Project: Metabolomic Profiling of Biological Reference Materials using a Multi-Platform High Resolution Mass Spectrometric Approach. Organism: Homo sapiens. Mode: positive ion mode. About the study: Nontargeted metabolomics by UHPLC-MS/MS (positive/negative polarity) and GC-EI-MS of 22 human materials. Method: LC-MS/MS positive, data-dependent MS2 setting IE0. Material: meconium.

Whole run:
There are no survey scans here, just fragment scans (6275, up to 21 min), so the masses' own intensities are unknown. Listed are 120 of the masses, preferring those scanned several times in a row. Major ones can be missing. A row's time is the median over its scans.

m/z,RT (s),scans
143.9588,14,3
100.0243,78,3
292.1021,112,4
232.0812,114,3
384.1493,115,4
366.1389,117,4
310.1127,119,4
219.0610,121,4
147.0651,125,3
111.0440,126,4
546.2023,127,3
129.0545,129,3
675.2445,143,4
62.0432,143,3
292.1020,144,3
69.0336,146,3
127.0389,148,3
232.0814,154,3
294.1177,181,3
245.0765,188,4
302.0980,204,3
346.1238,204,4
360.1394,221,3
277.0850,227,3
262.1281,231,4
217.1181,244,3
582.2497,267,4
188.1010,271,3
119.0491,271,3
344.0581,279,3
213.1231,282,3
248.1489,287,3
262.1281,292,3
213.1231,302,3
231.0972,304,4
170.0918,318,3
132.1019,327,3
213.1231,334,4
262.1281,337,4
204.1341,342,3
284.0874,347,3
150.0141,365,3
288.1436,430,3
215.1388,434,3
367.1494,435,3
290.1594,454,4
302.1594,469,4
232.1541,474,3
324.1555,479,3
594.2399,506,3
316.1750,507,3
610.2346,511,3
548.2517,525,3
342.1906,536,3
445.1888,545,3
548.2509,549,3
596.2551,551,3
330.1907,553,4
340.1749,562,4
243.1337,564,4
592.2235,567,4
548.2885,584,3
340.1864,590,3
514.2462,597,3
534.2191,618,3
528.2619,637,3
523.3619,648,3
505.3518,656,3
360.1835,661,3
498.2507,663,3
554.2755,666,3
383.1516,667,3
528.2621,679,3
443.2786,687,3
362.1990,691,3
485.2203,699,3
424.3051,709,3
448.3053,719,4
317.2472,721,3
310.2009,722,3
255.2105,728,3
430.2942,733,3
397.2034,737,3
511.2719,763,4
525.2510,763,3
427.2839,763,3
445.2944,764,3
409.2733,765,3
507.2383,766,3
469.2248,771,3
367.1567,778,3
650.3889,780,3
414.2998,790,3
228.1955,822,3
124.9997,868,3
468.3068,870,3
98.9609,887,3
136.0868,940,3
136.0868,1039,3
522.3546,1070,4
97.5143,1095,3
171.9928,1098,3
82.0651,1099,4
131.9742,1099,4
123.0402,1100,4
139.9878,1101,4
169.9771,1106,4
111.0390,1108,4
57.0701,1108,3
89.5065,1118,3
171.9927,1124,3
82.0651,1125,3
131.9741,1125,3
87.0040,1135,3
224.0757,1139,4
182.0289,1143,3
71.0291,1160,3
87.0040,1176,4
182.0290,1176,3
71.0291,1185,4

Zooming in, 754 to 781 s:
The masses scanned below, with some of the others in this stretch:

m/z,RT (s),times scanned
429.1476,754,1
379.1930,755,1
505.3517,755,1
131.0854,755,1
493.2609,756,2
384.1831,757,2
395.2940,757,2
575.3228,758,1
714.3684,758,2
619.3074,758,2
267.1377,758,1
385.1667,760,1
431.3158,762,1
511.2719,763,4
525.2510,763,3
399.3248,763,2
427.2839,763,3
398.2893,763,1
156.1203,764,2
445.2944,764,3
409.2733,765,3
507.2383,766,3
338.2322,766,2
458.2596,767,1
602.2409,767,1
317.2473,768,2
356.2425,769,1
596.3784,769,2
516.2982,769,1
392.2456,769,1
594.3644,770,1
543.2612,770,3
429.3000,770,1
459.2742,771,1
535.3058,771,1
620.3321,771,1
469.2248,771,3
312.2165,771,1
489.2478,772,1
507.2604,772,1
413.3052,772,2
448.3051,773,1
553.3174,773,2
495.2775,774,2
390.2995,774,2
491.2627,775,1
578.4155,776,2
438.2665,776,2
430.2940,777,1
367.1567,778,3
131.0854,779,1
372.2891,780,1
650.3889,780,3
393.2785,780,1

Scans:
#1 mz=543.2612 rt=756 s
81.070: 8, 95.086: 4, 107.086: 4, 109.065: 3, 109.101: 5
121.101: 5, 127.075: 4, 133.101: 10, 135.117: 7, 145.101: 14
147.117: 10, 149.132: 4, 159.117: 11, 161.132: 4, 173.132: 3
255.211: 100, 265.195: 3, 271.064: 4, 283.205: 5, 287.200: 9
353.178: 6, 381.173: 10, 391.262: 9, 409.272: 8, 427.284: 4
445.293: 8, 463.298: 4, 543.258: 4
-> Tentative composition C27H43O9S+.
Peak assignments: 81.070 C6H9+ | 95.086 C7H11+ | 107.086 C8H11+ | 109.101 C8H13+ | 121.101 C9H13+ | 133.101 C10H13+ | 135.117 C10H15+ | 145.101 C11H13+ | 147.117 C11H15+ | 159.117 C12H15+ | 255.211 C19H27+ | 271.064 C12H15O5S+ | 283.205 C20H27O+ | 287.200 C19H27O2+ | 353.178 C19H29O4S+ | 381.173 C20H29O5S+ | 445.293 C27H41O5+ | 543.258 precursor

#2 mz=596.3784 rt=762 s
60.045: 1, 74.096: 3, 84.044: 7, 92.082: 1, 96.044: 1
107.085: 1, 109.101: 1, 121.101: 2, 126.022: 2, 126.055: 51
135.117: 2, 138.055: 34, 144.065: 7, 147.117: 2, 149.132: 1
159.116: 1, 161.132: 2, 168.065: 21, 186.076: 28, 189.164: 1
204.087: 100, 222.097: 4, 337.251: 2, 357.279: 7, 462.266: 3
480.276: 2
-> Tentatively CC(=O)NC1C(OC2CC3C4CCC(C(C)CCC(=O)O)C4(C)CCC3C3(C)CCC(O)CC23)OC(CO)C(O)C1O or a related isomer (C32H53NO9, [M+H]+). Class: Steroids and steroid derivatives.
Peak assignments: 84.044 C4H6NO+ | 126.055 C6H8NO2+ | 138.055 C7H8NO2+ | 144.065 C6H10NO3+ | 168.065 C8H10NO3+ | 186.076 C8H12NO4+ | 204.087 C8H14NO5+ | 222.097 C8H16NO6+ | 357.279 C24H37O2+
Structure candidates for C32H53NO9 [M+H]+, most likely first: CC(=O)NC1C(OC2CC3C4CCC(C(C)CCC(=O)O)C4(C)CCC3C3(C)CCC(O)CC23)OC(CO)C(O)C1O (9%) | CC(=O)NC1C(OC2CCC3(C)C(C2)CC(O)C2C3CCC3(C)C(C(C)CCC(=O)O)CCC23)OC(CO)C(O)C1O (8%) | CC(=O)NC1C(OC2CC3CC(O)CCC3(C)C3CCC4(C)C(C(C)CCC(=O)O)CCC4C23)OC(CO)C(O)C1O (5%) | CC(=O)NC1C(OC2CCC3(C)C(CCC4C3CC(O)C3(C)C(C(C)CCC(=O)O)CCC43)C2)OC(CO)C(O)C1O (5%) | CC(=O)NC1C(OC2CCC3(C)C(C2)C(O)CC2C4CCC(C(C)CCC(=O)O)C4(C)CCC23)OC(CO)C(O)C1O (4%) | none of these (69%)

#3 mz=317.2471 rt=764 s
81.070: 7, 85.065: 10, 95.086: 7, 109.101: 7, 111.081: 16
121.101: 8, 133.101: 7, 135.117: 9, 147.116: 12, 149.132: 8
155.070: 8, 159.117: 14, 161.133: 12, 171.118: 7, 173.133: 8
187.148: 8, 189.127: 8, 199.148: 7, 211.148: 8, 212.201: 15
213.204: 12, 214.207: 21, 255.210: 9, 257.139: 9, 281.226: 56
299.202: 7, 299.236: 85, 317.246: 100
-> Tentatively pregnenolone, CC(=O)C1CCC2C3CC=C4CC(O)CCC4(C)C3CCC12C or a related isomer (C21H32O2, [M+H]+). Class: Steroids and steroid derivatives.
Peak assignments: 81.070 C6H9+ | 85.065 C5H9O+ | 95.086 C7H11+ | 109.101 C8H13+ | 111.081 C7H11O+ | 121.101 C9H13+ | 133.101 C10H13+ | 135.117 C10H15+ | 147.116 C11H15+ | 149.132 C11H17+ | 159.117 C12H15+ | 161.133 C12H17+ | 171.118 C13H15+ | 173.133 C13H17+ | 187.148 C14H19+ | 189.127 C13H17O+ | 199.148 C15H19+ | 255.210 C19H27+ | 281.226 C21H29+ | 299.236 C21H31O+ | 317.246 precursor
Structure candidates for C21H32O2 [M+H]+, most likely first: pregnenolone, CC(=O)C1CCC2C3CC=C4CC(O)CCC4(C)C3CCC12C (30%) | CC(=O)C1CCC2C3CC=C4CCCC(O)C4(C)C3CCC12C (5%) | none of these (65%)

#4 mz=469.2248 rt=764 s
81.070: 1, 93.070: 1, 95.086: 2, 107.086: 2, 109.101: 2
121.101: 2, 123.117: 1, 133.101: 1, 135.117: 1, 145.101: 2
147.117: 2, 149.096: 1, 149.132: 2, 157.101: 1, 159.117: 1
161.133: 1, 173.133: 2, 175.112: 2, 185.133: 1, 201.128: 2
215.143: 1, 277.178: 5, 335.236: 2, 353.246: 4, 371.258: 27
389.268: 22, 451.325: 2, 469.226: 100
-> Tentative composition C24H37O7S+.
Peak assignments: 81.070 C6H9+ | 93.070 C7H9+ | 95.086 C7H11+ | 107.086 C8H11+ | 109.101 C8H13+ | 121.101 C9H13+ | 123.117 C9H15+ | 133.101 C10H13+ | 135.117 C10H15+ | 145.101 C11H13+ | 147.117 C11H15+ | 149.096 C10H13O+ | 149.132 C11H17+ | 157.101 C12H13+ | 159.117 C12H15+ | 161.133 C12H17+ | 173.133 C13H17+ | 175.112 C12H15O+ | 185.133 C14H17+ | 201.128 C14H17O+ | 215.143 C15H19O+ | 371.258 C24H35O3+ | 389.268 C24H37O4+ | 469.226 precursor

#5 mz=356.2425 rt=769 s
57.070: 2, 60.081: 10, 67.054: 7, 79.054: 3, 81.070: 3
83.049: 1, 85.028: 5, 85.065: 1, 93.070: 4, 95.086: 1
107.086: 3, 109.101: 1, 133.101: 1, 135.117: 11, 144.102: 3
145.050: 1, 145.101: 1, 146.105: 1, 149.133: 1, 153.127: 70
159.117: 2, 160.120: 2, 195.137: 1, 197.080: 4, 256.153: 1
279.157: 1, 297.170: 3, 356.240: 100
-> Formula candidates: C19H34NO5+, score 0.87. If C19H34NO5+: assigned ions: 297.170 C16H25O5+, 197.080 C10H13O4+, 153.127 C10H17O+, 135.117 C10H15+, 107.086 C8H11+, 93.070 C7H9+, 85.028 C4H5O2+, 81.070 C6H9+, 79.054 C6H7+, 67.054 C5H7+, 60.081 C3H10N+.

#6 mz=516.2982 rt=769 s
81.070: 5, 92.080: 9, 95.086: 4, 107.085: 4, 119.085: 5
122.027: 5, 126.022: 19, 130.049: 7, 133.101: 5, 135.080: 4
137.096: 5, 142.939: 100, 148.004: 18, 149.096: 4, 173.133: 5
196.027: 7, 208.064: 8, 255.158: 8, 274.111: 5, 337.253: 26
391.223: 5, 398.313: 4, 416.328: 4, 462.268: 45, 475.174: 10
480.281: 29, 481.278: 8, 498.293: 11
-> Ion formula C26H46NO7S+; adduct and structure open.

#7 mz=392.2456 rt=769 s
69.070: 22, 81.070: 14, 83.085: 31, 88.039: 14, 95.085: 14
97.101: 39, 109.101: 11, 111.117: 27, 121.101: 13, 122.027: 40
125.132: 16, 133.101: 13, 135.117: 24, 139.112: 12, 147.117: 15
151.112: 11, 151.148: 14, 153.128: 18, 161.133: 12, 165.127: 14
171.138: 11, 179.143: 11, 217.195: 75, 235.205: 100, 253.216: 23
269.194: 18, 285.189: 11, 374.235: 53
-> Formula candidates: C19H38NO5S+, score 0.71; C22H35ClN3O+, score 0.28. The first would be C19H37NO5S as [M+H]+. If C19H38NO5S+: peaks explained: 374.235 C19H36NO4S+, 285.189 C16H29O2S+, 269.194 C16H29OS+, 253.216 C16H29O2+, 235.205 C16H27O+, 217.195 C16H25+, 179.143 C12H19O+, 171.138 C10H19O2+, 165.127 C11H17O+, 161.133 C12H17+, 153.128 C10H17O+, 151.148 C11H19+, 151.112 C10H15O+, 147.117 C11H15+, 139.112 C9H15O+, 135.117 C10H15+, 133.101 C10H13+, 125.132 C9H17+, 122.027 C3H8NO2S+, 121.101 C9H13+, 111.117 C8H15+, 109.101 C8H13+, 97.101 C7H13+, 95.085 C7H11+, 88.039 C3H6NO2+, 83.085 C6H11+, 81.070 C6H9+, 69.070 C5H9+. Losses from the precursor: H2O to 374.235.

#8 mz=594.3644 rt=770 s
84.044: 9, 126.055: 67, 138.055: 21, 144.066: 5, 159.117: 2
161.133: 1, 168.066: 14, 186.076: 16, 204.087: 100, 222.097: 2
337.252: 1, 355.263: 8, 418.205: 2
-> Tentatively CC(=O)NC1C(OC2C=C3CC(O)CCC3(C)C3CCC4(C)C(C(C)CCC(=O)O)CCC4C23)OC(CO)C(O)C1O or a related isomer (C32H51NO9, [M+H]+). Class: Steroids and steroid derivatives.
Peak assignments: 84.044 C4H6NO+ | 126.055 C6H8NO2+ | 138.055 C7H8NO2+ | 144.066 C6H10NO3+ | 168.066 C8H10NO3+ | 186.076 C8H12NO4+ | 204.087 C8H14NO5+ | 355.263 C24H35O2+
Structure candidates, most likely first: CC(=O)NC1C(OC2C=C3CC(O)CCC3(C)C3CCC4(C)C(C(C)CCC(=O)O)CCC4C23)OC(CO)C(O)C1O as [M+H]+ (18%) | CC(=O)NC1C(OC2CCC3(C)C(C2)C(O)C(O)C2C4CCC(C(C)CCC(=O)O)C4(C)CCC23)OC(CO)C(O)C1O as [M+H-H2O]+ (8%) | none of these (74%)

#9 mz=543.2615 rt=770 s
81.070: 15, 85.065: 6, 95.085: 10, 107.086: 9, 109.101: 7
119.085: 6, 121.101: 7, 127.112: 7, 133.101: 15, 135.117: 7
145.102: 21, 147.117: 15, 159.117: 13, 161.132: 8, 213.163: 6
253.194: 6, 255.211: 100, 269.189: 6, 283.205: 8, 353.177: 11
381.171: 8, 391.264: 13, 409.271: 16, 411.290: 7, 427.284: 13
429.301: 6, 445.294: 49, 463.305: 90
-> Tentative composition C27H43O9S+.
Peak assignments: 81.070 C6H9+ | 85.065 C5H9O+ | 95.085 C7H11+ | 107.086 C8H11+ | 109.101 C8H13+ | 119.085 C9H11+ | 121.101 C9H13+ | 127.112 C8H15O+ | 133.101 C10H13+ | 135.117 C10H15+ | 145.102 C11H13+ | 147.117 C11H15+ | 159.117 C12H15+ | 161.132 C12H17+ | 213.163 C16H21+ | 255.211 C19H27+ | 269.189 C19H25O+ | 283.205 C20H27O+ | 353.177 C19H29O4S+ | 445.294 C27H41O5+ | 463.305 C27H43O6+

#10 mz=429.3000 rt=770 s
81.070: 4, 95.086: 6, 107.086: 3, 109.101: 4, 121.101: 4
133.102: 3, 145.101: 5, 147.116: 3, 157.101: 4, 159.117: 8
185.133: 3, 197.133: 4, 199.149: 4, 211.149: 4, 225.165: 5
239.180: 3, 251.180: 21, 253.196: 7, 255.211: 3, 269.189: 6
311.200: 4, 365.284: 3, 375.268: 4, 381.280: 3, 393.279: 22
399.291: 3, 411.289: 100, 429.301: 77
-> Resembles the [M+H-H2O]+ spectrum of 12-Ketolithocholic acid (CC(CCC(=O)O)C1CCC2C3CCC4CC(O)CCC4(C)C3CC(=O)C12C, m/z 373.2737); the precursor differs by +C3H4O. Ion formula C27H41O4+. The formula is firmer than the structure.
Peak assignments: 81.070 C6H9+ | 95.086 C7H11+ | 107.086 C8H11+ | 109.101 C8H13+ | 121.101 C9H13+ | 133.102 C10H13+ | 145.101 C11H13+ | 147.116 C11H15+ | 159.117 C12H15+ | 185.133 C14H17+ | 199.149 C15H19+ | 211.149 C16H19+ | 255.211 C19H27+ | 269.189 C19H25O+ | 311.200 C21H27O2+ | 365.284 C26H37O+ | 375.268 C27H35O+ | 393.279 C27H37O2+ | 411.289 C27H39O3+ | 429.301 precursor

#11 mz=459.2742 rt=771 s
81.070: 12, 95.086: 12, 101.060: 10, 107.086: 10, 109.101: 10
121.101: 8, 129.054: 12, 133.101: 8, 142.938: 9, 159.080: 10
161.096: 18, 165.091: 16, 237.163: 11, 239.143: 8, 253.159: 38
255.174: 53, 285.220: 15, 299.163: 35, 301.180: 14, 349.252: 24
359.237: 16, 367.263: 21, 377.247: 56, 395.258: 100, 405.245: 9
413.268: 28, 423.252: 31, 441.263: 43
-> Ion formula C27H39O6+; adduct and structure open.
Peak assignments: 81.070 C6H9+ | 95.086 C7H11+ | 101.060 C5H9O2+ | 107.086 C8H11+ | 109.101 C8H13+ | 121.101 C9H13+ | 129.054 C6H9O3+ | 133.101 C10H13+ | 159.080 C11H11O+ | 161.096 C11H13O+ | 165.091 C10H13O2+ | 237.163 C18H21+ | 239.143 C17H19O+ | 253.159 C18H21O+ | 255.174 C18H23O+ | 285.220 C20H29O+ | 299.163 C19H23O3+ | 301.180 C19H25O3+ | 349.252 C25H33O+ | 359.237 C26H31O+ | 367.263 C25H35O2+ | 377.247 C26H33O2+ | 395.258 C26H35O3+ | 413.268 C26H37O4+ | 423.252 C27H35O4+ | 441.263 C27H37O5+

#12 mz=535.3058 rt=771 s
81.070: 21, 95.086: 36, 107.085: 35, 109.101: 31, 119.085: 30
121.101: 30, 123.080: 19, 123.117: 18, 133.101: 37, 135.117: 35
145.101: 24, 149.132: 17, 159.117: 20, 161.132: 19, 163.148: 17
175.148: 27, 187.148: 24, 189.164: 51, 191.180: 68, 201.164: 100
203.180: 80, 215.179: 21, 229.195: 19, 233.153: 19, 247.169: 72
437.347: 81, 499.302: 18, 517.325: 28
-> Small ions: 163.148 C12H19+, 161.132 C12H17+, 159.117 C12H15+, 149.132 C11H17+, 145.101 C11H13+, 135.117 C10H15+, 133.101 C10H13+, 123.117 C9H15+, 123.080 C8H11O+, 121.101 C9H13+, 119.085 C9H11+, 109.101 C8H13+, 107.085 C8H11+, 95.086 C7H11+, 81.070 C6H9+.

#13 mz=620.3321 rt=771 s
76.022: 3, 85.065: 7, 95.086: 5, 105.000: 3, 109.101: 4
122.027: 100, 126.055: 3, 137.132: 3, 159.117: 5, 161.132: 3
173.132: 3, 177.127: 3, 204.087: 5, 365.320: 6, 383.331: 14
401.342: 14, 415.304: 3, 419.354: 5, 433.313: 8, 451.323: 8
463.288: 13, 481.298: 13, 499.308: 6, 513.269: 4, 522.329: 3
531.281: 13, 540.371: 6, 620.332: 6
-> Small ions: 95.086 C7H11+, 85.065 C5H9O+.

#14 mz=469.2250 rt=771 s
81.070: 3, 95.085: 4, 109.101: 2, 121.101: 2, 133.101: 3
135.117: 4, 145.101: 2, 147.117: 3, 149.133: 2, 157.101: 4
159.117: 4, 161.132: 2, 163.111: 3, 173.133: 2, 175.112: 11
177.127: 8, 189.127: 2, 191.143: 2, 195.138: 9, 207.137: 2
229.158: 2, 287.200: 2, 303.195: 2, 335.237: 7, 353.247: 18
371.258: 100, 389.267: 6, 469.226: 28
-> Tentative composition C24H37O7S+.
Peak assignments: 95.085 C7H11+ | 157.101 C12H13+ | 159.117 C12H15+ | 175.112 C12H15O+ | 177.127 C12H17O+ | 195.138 C12H19O2+ | 371.258 C24H35O3+ | 389.267 C24H37O4+ | 469.226 precursor

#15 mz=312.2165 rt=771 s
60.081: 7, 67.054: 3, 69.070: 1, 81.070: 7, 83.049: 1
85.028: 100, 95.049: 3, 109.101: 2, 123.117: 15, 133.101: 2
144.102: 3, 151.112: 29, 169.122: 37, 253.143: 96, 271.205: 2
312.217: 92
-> [M+H]+ of CAR 10:2, C17H29NO4 (rule-based lipid annotation).
Peak assignments: 60.081 C3H10N+ | 81.070 C6H9+ | 85.028 C4H5O2+ | 123.117 C9H15+ | 151.112 C10H15O+ | 169.122 C10H17O2+ | 253.143 C14H21O4+ | 312.217 precursor

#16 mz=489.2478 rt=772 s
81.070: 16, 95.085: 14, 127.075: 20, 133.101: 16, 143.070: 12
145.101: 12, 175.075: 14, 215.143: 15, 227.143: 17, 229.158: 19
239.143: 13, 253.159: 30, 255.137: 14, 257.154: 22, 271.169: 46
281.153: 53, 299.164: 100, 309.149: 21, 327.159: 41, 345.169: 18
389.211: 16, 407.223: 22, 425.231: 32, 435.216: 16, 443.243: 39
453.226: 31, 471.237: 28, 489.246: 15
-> Ion formula C27H37O8+; adduct and structure open.
Peak assignments: 81.070 C6H9+ | 95.085 C7H11+ | 127.075 C7H11O2+ | 133.101 C10H13+ | 143.070 C7H11O3+ | 145.101 C11H13+ | 175.075 C11H11O2+ | 215.143 C15H19O+ | 227.143 C16H19O+ | 229.158 C16H21O+ | 239.143 C17H19O+ | 253.159 C18H21O+ | 257.154 C17H21O2+ | 271.169 C18H23O2+ | 281.153 C19H21O2+ | 299.164 C19H23O3+ | 309.149 C20H21O3+ | 327.159 C20H23O4+ | 345.169 C20H25O5+ | 389.211 C26H29O3+ | 407.223 C26H31O4+ | 425.231 C26H33O5+ | 435.216 C27H31O5+ | 443.243 C26H35O6+ | 453.226 C27H33O6+ | 471.237 C27H35O7+ | 489.246 precursor

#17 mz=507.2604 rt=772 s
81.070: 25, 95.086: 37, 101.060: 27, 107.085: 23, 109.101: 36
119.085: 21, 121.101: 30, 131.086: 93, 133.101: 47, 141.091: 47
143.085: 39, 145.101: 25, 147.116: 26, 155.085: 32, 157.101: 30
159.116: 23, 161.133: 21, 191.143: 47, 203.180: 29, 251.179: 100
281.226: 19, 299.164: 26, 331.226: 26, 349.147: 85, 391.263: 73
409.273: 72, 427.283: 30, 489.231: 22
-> Ion C27H39O9+, likely [M+H]+ of C27H38O9; structure open. This scan alone may not settle the call.
Peak assignments: 81.070 C6H9+ | 95.086 C7H11+ | 101.060 C5H9O2+ | 107.085 C8H11+ | 109.101 C8H13+ | 119.085 C9H11+ | 121.101 C9H13+ | 131.086 C10H11+ | 133.101 C10H13+ | 141.091 C8H13O2+ | 143.085 C11H11+ | 145.101 C11H13+ | 147.116 C11H15+ | 155.085 C12H11+ | 157.101 C12H13+ | 159.116 C12H15+ | 161.133 C12H17+ | 191.143 C13H19O+ | 203.180 C15H23+ | 251.179 C19H23+ | 281.226 C21H29+ | 299.164 C19H23O3+ | 331.226 C21H31O3+

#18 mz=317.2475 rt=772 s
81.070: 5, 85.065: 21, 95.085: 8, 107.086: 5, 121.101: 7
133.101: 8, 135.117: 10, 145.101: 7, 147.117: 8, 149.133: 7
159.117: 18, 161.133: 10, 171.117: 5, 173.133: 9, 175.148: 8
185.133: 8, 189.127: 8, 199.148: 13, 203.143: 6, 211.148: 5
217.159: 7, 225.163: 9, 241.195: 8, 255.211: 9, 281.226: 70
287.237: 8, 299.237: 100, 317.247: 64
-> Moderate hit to pregnenolone, CC(=O)C1CCC2C3CC=C4CC(O)CCC4(C)C3CCC12C; C21H32O2 as [M+H]+. The formula is firmer than the structure. (Steroids and steroid derivatives).
Peak assignments: 81.070 C6H9+ | 85.065 C5H9O+ | 95.085 C7H11+ | 107.086 C8H11+ | 121.101 C9H13+ | 133.101 C10H13+ | 135.117 C10H15+ | 145.101 C11H13+ | 147.117 C11H15+ | 149.133 C11H17+ | 159.117 C12H15+ | 161.133 C12H17+ | 171.117 C13H15+ | 173.133 C13H17+ | 175.148 C13H19+ | 185.133 C14H17+ | 199.148 C15H19+ | 217.159 C15H21O+ | 241.195 C18H25+ | 255.211 C19H27+ | 281.226 C21H29+ | 299.237 C21H31O+ | 317.247 precursor

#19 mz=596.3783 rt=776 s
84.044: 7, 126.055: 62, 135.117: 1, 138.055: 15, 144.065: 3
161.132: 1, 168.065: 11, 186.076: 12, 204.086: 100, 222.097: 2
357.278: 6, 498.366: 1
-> Tentatively CC(=O)NC1C(OC2CC3C4CCC(C(C)CCC(=O)O)C4(C)CCC3C3(C)CCC(O)CC23)OC(CO)C(O)C1O or a related isomer (C32H53NO9, [M+H]+). Class: Steroids and steroid derivatives.
Peak assignments: 84.044 C4H6NO+ | 126.055 C6H8NO2+ | 138.055 C7H8NO2+ | 168.065 C8H10NO3+ | 186.076 C8H12NO4+ | 204.086 C8H14NO5+ | 357.278 C24H37O2+
Structure candidates for C32H53NO9 [M+H]+, most likely first: CC(=O)NC1C(OC2CC3C4CCC(C(C)CCC(=O)O)C4(C)CCC3C3(C)CCC(O)CC23)OC(CO)C(O)C1O (9%) | CC(=O)NC1C(OC2CCC3(C)C(C2)CC(O)C2C3CCC3(C)C(C(C)CCC(=O)O)CCC23)OC(CO)C(O)C1O (8%) | CC(=O)NC1C(OC2CC3CC(O)CCC3(C)C3CCC4(C)C(C(C)CCC(=O)O)CCC4C23)OC(CO)C(O)C1O (5%) | CC(=O)NC1C(OC2CCC3(C)C(CCC4C3CC(O)C3(C)C(C(C)CCC(=O)O)CCC43)C2)OC(CO)C(O)C1O (5%) | CC(=O)NC1C(OC2CCC3(C)C(C2)C(O)CC2C4CCC(C(C)CCC(=O)O)C4(C)CCC23)OC(CO)C(O)C1O (4%) | none of these (69%)

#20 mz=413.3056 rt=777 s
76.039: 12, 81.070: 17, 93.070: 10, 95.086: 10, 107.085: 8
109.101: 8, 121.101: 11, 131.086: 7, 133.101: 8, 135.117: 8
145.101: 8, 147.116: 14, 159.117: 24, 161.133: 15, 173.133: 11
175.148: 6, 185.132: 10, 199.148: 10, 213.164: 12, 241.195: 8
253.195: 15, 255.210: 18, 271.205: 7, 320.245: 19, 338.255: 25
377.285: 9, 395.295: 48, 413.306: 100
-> Losses from the precursor: H2O to 395.295, 2 H2O to 377.285. Small ions: 173.133 C13H17+, 161.133 C12H17+, 159.117 C12H15+, 147.116 C11H15+, 145.101 C11H13+, 135.117 C10H15+, 133.101 C10H13+, 131.086 C10H11+, 121.101 C9H13+, 109.101 C8H13+, 107.085 C8H11+, 95.086 C7H11+, 93.070 C7H9+, 81.070 C6H9+, 76.039 C2H6NO2+.

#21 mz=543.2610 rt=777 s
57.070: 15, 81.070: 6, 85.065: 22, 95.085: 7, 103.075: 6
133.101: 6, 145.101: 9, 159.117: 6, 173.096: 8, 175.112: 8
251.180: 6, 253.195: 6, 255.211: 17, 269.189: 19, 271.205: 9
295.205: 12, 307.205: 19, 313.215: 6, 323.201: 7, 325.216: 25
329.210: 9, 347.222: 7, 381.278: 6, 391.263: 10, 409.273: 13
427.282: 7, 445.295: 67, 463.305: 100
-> Losses from the precursor: SO3 to 463.305. Small ions: 159.117 C12H15+, 145.101 C11H13+, 133.101 C10H13+, 103.075 C5H11O2+, 95.085 C7H11+, 85.065 C5H9O+, 81.070 C6H9+, 57.070 C4H9+.

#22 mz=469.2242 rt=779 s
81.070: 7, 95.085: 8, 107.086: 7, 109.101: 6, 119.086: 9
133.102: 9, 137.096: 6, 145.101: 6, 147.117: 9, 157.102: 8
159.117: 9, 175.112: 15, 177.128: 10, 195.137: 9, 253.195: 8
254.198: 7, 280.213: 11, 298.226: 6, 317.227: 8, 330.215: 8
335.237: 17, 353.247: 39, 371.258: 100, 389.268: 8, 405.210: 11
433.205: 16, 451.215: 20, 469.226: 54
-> Tentative composition C24H37O7S+.
Peak assignments: 81.070 C6H9+ | 95.085 C7H11+ | 107.086 C8H11+ | 109.101 C8H13+ | 119.086 C9H11+ | 133.102 C10H13+ | 137.096 C9H13O+ | 145.101 C11H13+ | 147.117 C11H15+ | 157.102 C12H13+ | 159.117 C12H15+ | 175.112 C12H15O+ | 177.128 C12H17O+ | 195.137 C12H19O2+ | 253.195 C19H25+ | 371.258 C24H35O3+ | 389.268 C24H37O4+ | 405.210 C23H33O4S+ | 433.205 C24H33O5S+ | 451.215 C24H35O6S+ | 469.226 precursor

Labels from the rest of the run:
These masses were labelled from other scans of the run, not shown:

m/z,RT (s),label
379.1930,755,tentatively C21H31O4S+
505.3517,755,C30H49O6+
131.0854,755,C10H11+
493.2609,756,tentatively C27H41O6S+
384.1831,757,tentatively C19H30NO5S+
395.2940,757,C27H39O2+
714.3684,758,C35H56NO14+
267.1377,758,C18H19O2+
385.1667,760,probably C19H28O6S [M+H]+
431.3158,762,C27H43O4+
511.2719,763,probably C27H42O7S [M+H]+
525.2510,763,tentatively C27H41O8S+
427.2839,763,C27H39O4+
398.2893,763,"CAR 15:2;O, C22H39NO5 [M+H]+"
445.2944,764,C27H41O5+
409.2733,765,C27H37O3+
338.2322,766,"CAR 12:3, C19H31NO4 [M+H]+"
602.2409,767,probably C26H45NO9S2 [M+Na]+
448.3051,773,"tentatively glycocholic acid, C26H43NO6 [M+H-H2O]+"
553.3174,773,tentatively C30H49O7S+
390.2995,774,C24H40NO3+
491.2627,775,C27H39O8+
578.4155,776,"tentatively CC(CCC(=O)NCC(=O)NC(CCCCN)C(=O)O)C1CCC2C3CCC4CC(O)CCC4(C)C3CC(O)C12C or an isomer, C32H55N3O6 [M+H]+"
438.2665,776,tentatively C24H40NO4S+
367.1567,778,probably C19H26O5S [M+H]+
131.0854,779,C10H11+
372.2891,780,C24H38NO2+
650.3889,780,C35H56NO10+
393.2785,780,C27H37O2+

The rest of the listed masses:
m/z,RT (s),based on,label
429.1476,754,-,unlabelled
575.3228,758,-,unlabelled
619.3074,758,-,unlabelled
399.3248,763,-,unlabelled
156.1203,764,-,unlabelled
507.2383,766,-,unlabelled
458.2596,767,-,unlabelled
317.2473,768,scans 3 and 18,"tentatively pregnenolone or an isomer, C21H32O2 [M+H]+"
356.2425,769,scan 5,unlabelled
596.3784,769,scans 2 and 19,"tentatively CC(=O)NC1C(OC2CC3C4CCC(C(C)CCC(=O)O)C4(C)CCC3C3(C)CCC(O)CC23)OC(CO)C(O)C1O or an isomer, C32H53NO9 [M+H]+"
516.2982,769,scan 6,probably C26H46NO7S+
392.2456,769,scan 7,unlabelled
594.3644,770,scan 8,"tentatively CC(=O)NC1C(OC2C=C3CC(O)CCC3(C)C3CCC4(C)C(C(C)CCC(=O)O)CCC4C23)OC(CO)C(O)C1O or an isomer, C32H51NO9 [M+H]+"
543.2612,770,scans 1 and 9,tentatively C27H43O9S+
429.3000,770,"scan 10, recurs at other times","C27H41O4+ (perhaps background, or a peak's tail)"
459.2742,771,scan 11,C27H39O6+
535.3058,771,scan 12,unlabelled
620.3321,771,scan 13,unlabelled
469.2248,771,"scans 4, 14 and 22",tentatively C24H37O7S+
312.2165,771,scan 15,"CAR 10:2, C17H29NO4 [M+H]+"
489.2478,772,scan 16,C27H37O8+
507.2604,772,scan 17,probably C27H38O9 [M+H]+
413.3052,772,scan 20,unlabelled
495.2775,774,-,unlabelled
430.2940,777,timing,probably [M+H-2H2O]+ of the molecule that gives 448.3051 (tentatively glycocholic acid)

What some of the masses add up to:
- At 773 s, 2 masses probably come from one molecule, tentatively glycocholic acid (C26H43NO6): 448.3051 [M+H-H2O]+ and 430.2940 [M+H-2H2O]+.